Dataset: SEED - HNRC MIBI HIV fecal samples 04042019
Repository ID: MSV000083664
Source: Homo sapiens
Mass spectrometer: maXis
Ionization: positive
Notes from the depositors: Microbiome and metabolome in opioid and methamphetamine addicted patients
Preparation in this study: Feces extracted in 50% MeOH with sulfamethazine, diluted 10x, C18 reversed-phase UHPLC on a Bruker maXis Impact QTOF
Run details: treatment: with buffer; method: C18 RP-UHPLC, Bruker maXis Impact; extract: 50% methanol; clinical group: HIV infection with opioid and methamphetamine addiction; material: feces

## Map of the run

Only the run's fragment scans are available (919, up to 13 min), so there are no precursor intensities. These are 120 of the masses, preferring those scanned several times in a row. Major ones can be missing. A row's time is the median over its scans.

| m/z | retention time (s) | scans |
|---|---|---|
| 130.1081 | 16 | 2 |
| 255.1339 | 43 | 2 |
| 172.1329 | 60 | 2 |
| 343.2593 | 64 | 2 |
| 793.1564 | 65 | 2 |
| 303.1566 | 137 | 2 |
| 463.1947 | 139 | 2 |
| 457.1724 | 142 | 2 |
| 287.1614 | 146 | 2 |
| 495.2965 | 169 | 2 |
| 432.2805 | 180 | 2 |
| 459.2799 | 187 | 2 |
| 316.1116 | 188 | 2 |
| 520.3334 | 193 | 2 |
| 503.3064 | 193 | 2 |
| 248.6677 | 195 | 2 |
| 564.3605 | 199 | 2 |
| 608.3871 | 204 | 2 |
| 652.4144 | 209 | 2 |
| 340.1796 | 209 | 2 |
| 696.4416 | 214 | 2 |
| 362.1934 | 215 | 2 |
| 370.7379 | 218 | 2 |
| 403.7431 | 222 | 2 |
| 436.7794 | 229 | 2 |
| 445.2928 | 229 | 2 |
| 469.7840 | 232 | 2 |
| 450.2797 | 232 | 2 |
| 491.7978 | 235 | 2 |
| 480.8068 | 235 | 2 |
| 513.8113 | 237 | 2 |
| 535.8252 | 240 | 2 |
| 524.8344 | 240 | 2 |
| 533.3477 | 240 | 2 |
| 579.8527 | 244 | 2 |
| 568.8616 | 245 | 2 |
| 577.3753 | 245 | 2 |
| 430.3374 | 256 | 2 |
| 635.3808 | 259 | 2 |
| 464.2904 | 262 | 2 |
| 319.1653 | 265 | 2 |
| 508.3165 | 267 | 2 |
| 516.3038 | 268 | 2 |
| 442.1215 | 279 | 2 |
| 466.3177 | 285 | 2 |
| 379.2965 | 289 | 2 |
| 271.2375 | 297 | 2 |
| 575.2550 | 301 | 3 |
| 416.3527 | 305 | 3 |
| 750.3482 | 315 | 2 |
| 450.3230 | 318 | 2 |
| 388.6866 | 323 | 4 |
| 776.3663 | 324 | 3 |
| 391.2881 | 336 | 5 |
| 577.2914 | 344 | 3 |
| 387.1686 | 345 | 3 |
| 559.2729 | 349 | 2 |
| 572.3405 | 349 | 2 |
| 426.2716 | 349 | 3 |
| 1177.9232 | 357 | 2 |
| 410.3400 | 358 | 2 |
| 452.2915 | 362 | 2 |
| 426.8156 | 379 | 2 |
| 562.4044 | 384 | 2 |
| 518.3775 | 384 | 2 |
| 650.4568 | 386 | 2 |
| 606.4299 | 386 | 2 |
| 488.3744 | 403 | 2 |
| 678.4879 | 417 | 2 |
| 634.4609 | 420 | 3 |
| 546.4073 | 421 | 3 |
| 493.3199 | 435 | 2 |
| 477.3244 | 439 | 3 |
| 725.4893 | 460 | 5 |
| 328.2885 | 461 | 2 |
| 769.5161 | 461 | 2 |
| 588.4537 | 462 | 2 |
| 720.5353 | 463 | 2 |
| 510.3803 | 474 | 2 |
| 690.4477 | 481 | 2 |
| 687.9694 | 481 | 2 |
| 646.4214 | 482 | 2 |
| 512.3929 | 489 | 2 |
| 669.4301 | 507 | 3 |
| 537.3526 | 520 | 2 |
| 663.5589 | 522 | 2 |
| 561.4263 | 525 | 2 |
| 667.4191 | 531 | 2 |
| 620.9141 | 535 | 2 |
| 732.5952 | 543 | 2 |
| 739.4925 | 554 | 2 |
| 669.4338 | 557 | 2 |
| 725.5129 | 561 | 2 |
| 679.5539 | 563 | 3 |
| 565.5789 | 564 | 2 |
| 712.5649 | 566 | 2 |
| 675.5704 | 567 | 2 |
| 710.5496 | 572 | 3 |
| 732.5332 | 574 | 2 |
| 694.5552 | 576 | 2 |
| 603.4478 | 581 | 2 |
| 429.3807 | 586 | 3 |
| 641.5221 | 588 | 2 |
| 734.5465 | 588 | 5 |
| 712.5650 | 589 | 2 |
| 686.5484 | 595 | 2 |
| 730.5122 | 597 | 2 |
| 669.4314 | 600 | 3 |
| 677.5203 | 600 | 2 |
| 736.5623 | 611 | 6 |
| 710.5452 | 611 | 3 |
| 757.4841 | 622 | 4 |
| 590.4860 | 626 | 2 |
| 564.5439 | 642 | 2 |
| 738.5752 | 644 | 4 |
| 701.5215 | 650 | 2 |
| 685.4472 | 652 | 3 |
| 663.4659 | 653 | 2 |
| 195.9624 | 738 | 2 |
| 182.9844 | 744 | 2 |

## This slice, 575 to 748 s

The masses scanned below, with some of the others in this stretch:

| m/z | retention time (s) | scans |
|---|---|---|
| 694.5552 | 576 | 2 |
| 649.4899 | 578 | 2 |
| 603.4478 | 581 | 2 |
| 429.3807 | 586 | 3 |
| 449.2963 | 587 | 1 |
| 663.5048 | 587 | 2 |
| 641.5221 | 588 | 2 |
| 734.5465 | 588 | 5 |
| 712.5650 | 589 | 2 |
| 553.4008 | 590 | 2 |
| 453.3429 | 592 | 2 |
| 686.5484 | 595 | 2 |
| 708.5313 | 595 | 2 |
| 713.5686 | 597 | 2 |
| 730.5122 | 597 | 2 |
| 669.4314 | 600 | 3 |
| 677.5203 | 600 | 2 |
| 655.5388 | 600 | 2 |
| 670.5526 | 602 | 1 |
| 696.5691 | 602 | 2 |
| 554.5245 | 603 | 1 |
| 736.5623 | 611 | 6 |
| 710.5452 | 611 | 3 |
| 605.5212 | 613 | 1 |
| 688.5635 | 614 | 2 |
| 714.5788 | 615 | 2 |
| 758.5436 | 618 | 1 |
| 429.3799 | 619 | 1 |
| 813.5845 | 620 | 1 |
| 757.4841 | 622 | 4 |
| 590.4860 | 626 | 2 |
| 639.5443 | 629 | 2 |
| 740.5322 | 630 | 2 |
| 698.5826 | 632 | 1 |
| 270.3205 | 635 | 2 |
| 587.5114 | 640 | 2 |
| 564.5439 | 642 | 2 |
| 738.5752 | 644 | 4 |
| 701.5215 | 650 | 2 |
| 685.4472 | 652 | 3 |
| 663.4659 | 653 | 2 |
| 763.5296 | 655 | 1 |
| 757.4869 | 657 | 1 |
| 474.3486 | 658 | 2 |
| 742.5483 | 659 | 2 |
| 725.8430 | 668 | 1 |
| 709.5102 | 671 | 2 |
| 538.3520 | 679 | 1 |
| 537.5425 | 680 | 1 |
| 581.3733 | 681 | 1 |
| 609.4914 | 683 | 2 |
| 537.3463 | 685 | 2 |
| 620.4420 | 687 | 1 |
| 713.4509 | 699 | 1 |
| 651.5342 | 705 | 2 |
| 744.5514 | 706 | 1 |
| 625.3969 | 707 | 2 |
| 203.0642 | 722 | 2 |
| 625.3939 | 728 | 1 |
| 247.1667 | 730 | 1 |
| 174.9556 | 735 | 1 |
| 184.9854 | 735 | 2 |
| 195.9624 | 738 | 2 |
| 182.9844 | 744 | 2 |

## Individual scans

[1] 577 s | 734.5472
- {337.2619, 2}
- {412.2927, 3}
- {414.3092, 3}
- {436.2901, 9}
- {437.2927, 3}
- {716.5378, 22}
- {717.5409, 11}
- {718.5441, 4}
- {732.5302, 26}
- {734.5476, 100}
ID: Precursor loses H2O to 716.5378. Ranked ion formulas (unconfirmed): C45H72N3O5+ 0.54. Top candidate: [M+H]+ of C45H71N3O5. Assuming C45H72N3O5+: assigned ions: 716.5378 C45H70N3O4+, 414.3092 C25H40N3O2+, 412.2927 C25H38N3O2+, 337.2619 C23H33N2+. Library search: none.

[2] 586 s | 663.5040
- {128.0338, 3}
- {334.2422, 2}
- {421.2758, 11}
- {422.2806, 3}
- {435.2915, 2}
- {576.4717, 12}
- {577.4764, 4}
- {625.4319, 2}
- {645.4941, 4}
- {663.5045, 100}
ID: Precursor loses H2O to 645.4941. Low-mass fragments fit 128.0338 C5H6NO3+. No confident formula. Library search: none.

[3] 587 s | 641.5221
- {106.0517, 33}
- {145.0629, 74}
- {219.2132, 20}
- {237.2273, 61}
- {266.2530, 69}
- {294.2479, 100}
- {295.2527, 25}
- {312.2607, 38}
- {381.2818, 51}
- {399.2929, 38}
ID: No confident formula. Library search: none.

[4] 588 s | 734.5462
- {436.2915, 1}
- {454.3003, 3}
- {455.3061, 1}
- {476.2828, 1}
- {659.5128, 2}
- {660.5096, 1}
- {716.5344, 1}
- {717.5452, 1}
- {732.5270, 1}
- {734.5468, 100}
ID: Precursor loses H2O to 716.5344, C2H5NO2 to 659.5128. No confident formula. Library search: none.

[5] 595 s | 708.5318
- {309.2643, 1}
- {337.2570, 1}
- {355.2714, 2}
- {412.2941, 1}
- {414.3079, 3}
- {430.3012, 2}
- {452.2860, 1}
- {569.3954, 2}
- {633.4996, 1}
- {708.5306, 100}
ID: Precursor loses C2H5NO2 to 633.4996. No confident formula. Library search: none.

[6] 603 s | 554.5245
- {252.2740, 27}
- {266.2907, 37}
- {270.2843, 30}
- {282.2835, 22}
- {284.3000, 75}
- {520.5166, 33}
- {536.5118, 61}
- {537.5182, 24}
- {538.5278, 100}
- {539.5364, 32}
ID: Precursor loses H2O to 536.5118. No confident formula. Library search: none.

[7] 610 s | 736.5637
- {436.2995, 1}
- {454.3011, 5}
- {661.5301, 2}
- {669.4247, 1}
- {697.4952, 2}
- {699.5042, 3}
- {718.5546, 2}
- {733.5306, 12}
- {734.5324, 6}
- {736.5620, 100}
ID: Precursor loses H2O to 718.5546, C2H5NO2 to 661.5301. No confident formula. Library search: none.

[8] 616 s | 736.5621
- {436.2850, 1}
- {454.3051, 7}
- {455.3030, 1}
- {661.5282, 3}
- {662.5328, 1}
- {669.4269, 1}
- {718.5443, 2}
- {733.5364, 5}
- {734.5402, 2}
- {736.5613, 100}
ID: Precursor loses H2O to 718.5443, C2H5NO2 to 661.5282. No confident formula. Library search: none.

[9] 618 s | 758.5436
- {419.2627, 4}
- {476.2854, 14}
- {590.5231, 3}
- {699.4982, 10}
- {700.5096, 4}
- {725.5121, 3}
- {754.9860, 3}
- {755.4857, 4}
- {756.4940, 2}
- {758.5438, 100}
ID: Ranked ion formulas (unconfirmed): C41H76NO11+ 0.11. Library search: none.

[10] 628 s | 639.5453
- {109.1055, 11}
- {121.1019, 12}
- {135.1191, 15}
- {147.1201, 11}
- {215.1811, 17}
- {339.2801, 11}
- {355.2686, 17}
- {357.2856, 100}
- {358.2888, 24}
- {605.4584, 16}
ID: Low-mass fragments fit 121.1019 C9H13+. No confident formula. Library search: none.

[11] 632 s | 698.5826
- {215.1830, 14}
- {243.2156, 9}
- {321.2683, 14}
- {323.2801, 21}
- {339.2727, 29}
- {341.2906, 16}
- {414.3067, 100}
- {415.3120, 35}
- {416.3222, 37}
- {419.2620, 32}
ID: No confident formula. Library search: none.

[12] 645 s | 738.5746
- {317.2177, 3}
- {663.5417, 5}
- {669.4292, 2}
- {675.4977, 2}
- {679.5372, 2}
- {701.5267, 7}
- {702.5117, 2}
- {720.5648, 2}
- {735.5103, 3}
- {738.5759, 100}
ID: Precursor loses H2O to 720.5648, C2H5NO2 to 663.5417. No confident formula. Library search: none.

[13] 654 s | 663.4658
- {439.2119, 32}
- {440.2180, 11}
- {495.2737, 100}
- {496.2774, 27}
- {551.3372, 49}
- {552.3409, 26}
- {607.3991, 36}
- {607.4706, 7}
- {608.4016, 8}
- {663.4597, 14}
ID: Precursor loses C4H8 to 607.3991. Ranked ion formulas (unconfirmed): C42H63O6+ 0.17. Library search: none.

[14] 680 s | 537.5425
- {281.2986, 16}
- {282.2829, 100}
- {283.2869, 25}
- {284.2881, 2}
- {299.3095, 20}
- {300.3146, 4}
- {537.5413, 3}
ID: The ion is C34H69N2O2+. Much of the strong signal is not assigned to this ion.

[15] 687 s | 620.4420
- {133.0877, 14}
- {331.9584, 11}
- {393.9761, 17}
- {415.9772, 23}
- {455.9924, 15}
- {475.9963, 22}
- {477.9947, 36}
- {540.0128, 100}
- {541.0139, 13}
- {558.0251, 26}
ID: The ion is C32H62NO10+. This scan alone may not settle the call. Much of the strong signal is not assigned to this ion.

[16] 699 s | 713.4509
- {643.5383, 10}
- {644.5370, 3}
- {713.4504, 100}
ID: Tentative composition C36H66NaO12+. Another ion of the same compound would help confirm this.

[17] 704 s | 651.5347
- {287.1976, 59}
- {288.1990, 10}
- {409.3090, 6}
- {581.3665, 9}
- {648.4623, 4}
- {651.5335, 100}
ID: Ranked ion formulas (unconfirmed): C36H76O7P+ 0.14. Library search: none.

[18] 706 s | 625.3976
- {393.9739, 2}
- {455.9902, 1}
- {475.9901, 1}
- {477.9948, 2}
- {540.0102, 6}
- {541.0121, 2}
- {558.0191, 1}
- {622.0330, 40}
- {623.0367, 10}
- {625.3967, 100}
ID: Tentative composition C32H58NaO10+. Another ion of the same compound would help confirm this.

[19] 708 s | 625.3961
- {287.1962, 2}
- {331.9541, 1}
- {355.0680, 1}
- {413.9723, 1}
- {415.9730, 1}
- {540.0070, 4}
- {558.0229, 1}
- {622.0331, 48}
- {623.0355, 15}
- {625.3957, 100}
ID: Tentative composition C32H58NaO10+. Another ion of the same compound would help confirm this.

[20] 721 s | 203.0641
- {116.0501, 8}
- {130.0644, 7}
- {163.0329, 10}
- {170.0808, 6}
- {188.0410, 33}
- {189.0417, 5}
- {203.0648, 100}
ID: Ion C11H11N2S+, likely [M+H]+ of C11H10N2S; structure open. Likely class: Benzimidazoles.
Chance of each structure:
1,6-dimethyl-[1,3]thiazolo[3,2-a]benzimidazole, Cc1ccc2c(c1)nc1scc(C)n12 as [M+H]+ 0.27
1,4-dimethyl-[1,3]thiazolo[3,2-a]benzimidazol-4-ium, Cc1csc2n1c1ccccc1[n+]2C as [M]+ 0.15
Cc1ccc2nc3scc(C)n3c2c1 as [M+H]+ (in silico) 0.10
other 0.48
Peak formulas, by exact mass:
203.0648 = precursor
163.0329 = C8H7N2S+ (C3H4 lost)
130.0644 = C9H8N+ (C2H3NS lost)
116.0501 = C8H6N+ (C3H5NS lost)

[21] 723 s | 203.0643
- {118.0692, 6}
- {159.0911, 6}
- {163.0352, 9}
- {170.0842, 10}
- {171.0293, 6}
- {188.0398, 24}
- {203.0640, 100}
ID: The ion is C11H11N2S+.
Chance of each structure for C11H10N2S [M+H]+:
1,6-dimethyl-[1,3]thiazolo[3,2-a]benzimidazole, Cc1ccc2c(c1)nc1scc(C)n12 0.13
Cc1ccc2nc3scc(C)n3c2c1 (in silico) 0.05
other 0.82
Peak formulas, by exact mass:
203.0640 = precursor
159.0911 = C10H11N2+ (CS lost)

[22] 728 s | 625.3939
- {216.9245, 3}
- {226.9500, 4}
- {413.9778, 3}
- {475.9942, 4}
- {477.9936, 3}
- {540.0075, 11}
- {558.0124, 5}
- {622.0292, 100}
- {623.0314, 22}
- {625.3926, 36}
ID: The ion is C32H58NaO10+. Another ion of the same compound would help confirm this. Much of the strong signal is not assigned to this ion.

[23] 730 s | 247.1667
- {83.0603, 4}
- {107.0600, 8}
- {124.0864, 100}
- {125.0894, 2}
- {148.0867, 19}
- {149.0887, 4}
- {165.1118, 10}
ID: Tentative composition C12H19N6+.
Peak formulas, by exact mass:
165.1118 = C8H13N4+ (C4H6N2 lost)
148.0867 = C8H10N3+ (C4H9N3 lost)
124.0864 = C6H10N3+
107.0600 = C6H7N2+

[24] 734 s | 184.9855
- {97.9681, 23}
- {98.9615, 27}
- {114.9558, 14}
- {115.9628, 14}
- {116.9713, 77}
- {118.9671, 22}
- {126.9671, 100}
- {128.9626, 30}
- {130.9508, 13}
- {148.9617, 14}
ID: Likely inorganic or metal-containing ion.

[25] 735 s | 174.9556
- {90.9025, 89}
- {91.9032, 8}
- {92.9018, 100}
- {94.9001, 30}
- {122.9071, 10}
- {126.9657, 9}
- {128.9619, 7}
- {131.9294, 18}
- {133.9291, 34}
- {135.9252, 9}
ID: Likely inorganic or metal-containing ion.

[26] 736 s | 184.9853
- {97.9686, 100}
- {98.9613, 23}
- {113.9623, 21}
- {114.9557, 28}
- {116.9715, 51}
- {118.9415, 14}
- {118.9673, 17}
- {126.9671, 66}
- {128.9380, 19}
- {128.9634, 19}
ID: Likely inorganic or metal-containing ion.

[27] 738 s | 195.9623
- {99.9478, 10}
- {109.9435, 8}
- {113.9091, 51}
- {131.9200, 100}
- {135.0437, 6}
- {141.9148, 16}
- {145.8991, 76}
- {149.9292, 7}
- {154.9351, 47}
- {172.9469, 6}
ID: Likely inorganic or metal-containing ion.

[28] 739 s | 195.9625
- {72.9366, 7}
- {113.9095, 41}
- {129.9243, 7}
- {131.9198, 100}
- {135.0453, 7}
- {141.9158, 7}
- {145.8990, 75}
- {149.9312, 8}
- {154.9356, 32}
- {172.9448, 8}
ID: Likely inorganic or metal-containing ion.

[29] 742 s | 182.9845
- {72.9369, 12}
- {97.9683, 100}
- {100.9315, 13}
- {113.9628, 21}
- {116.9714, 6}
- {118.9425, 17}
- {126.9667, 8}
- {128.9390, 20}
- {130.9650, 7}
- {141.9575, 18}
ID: Likely inorganic or metal-containing ion.

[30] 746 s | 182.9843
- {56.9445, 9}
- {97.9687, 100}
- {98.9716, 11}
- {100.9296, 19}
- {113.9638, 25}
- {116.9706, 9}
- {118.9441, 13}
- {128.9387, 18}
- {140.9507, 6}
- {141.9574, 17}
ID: Likely inorganic or metal-containing ion.

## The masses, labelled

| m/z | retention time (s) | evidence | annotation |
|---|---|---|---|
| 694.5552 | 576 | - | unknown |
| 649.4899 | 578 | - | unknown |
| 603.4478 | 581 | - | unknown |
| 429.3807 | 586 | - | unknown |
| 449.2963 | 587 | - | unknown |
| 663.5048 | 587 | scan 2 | unknown |
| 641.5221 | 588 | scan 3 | unknown |
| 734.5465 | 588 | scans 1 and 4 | unknown |
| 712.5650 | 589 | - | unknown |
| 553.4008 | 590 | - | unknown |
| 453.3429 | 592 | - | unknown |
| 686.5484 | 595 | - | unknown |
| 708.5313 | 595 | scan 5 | unknown |
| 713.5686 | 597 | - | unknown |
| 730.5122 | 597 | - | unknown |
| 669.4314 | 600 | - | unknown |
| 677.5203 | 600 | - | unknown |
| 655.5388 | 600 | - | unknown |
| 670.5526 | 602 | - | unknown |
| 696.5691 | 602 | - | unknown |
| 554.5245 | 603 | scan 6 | unknown |
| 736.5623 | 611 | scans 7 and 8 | unknown |
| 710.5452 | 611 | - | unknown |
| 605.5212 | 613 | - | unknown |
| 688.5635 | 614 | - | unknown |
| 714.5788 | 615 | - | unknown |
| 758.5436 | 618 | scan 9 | unknown |
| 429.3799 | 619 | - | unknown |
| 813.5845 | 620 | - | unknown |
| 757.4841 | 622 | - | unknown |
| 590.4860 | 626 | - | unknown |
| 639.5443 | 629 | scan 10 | unknown |
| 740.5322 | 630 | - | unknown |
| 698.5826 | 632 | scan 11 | unknown |
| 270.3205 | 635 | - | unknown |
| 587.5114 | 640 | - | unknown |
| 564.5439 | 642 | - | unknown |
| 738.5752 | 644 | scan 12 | unknown |
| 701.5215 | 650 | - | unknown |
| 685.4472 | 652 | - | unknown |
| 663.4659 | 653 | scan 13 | unknown |
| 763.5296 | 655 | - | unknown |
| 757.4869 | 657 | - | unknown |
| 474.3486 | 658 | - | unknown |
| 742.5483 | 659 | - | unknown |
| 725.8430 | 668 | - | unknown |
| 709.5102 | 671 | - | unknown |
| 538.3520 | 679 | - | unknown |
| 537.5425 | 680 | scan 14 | probably C34H69N2O2+ (the spectrum may be mixed) |
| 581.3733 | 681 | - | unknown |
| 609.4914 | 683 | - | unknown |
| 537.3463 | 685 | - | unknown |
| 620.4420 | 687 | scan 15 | probably C32H62NO10+ (the spectrum may be mixed) |
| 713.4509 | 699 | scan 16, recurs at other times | tentatively C36H66NaO12+ (perhaps background, or a peak's tail) |
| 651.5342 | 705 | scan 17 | unknown |
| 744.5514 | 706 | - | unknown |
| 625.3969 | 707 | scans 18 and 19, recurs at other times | tentatively C32H58NaO10+ (perhaps background, or a peak's tail) |
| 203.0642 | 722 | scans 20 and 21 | probably C11H10N2S [M+H]+ |
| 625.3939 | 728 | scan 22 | probably C32H58NaO10+ (the spectrum may be mixed) |
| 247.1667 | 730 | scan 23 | tentatively C12H19N6+ |
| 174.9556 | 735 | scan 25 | probably an inorganic or metal-containing ion |
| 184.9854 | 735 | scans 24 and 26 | probably an inorganic or metal-containing ion |
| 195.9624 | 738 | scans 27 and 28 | probably an inorganic or metal-containing ion |
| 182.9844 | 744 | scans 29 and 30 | probably an inorganic or metal-containing ion |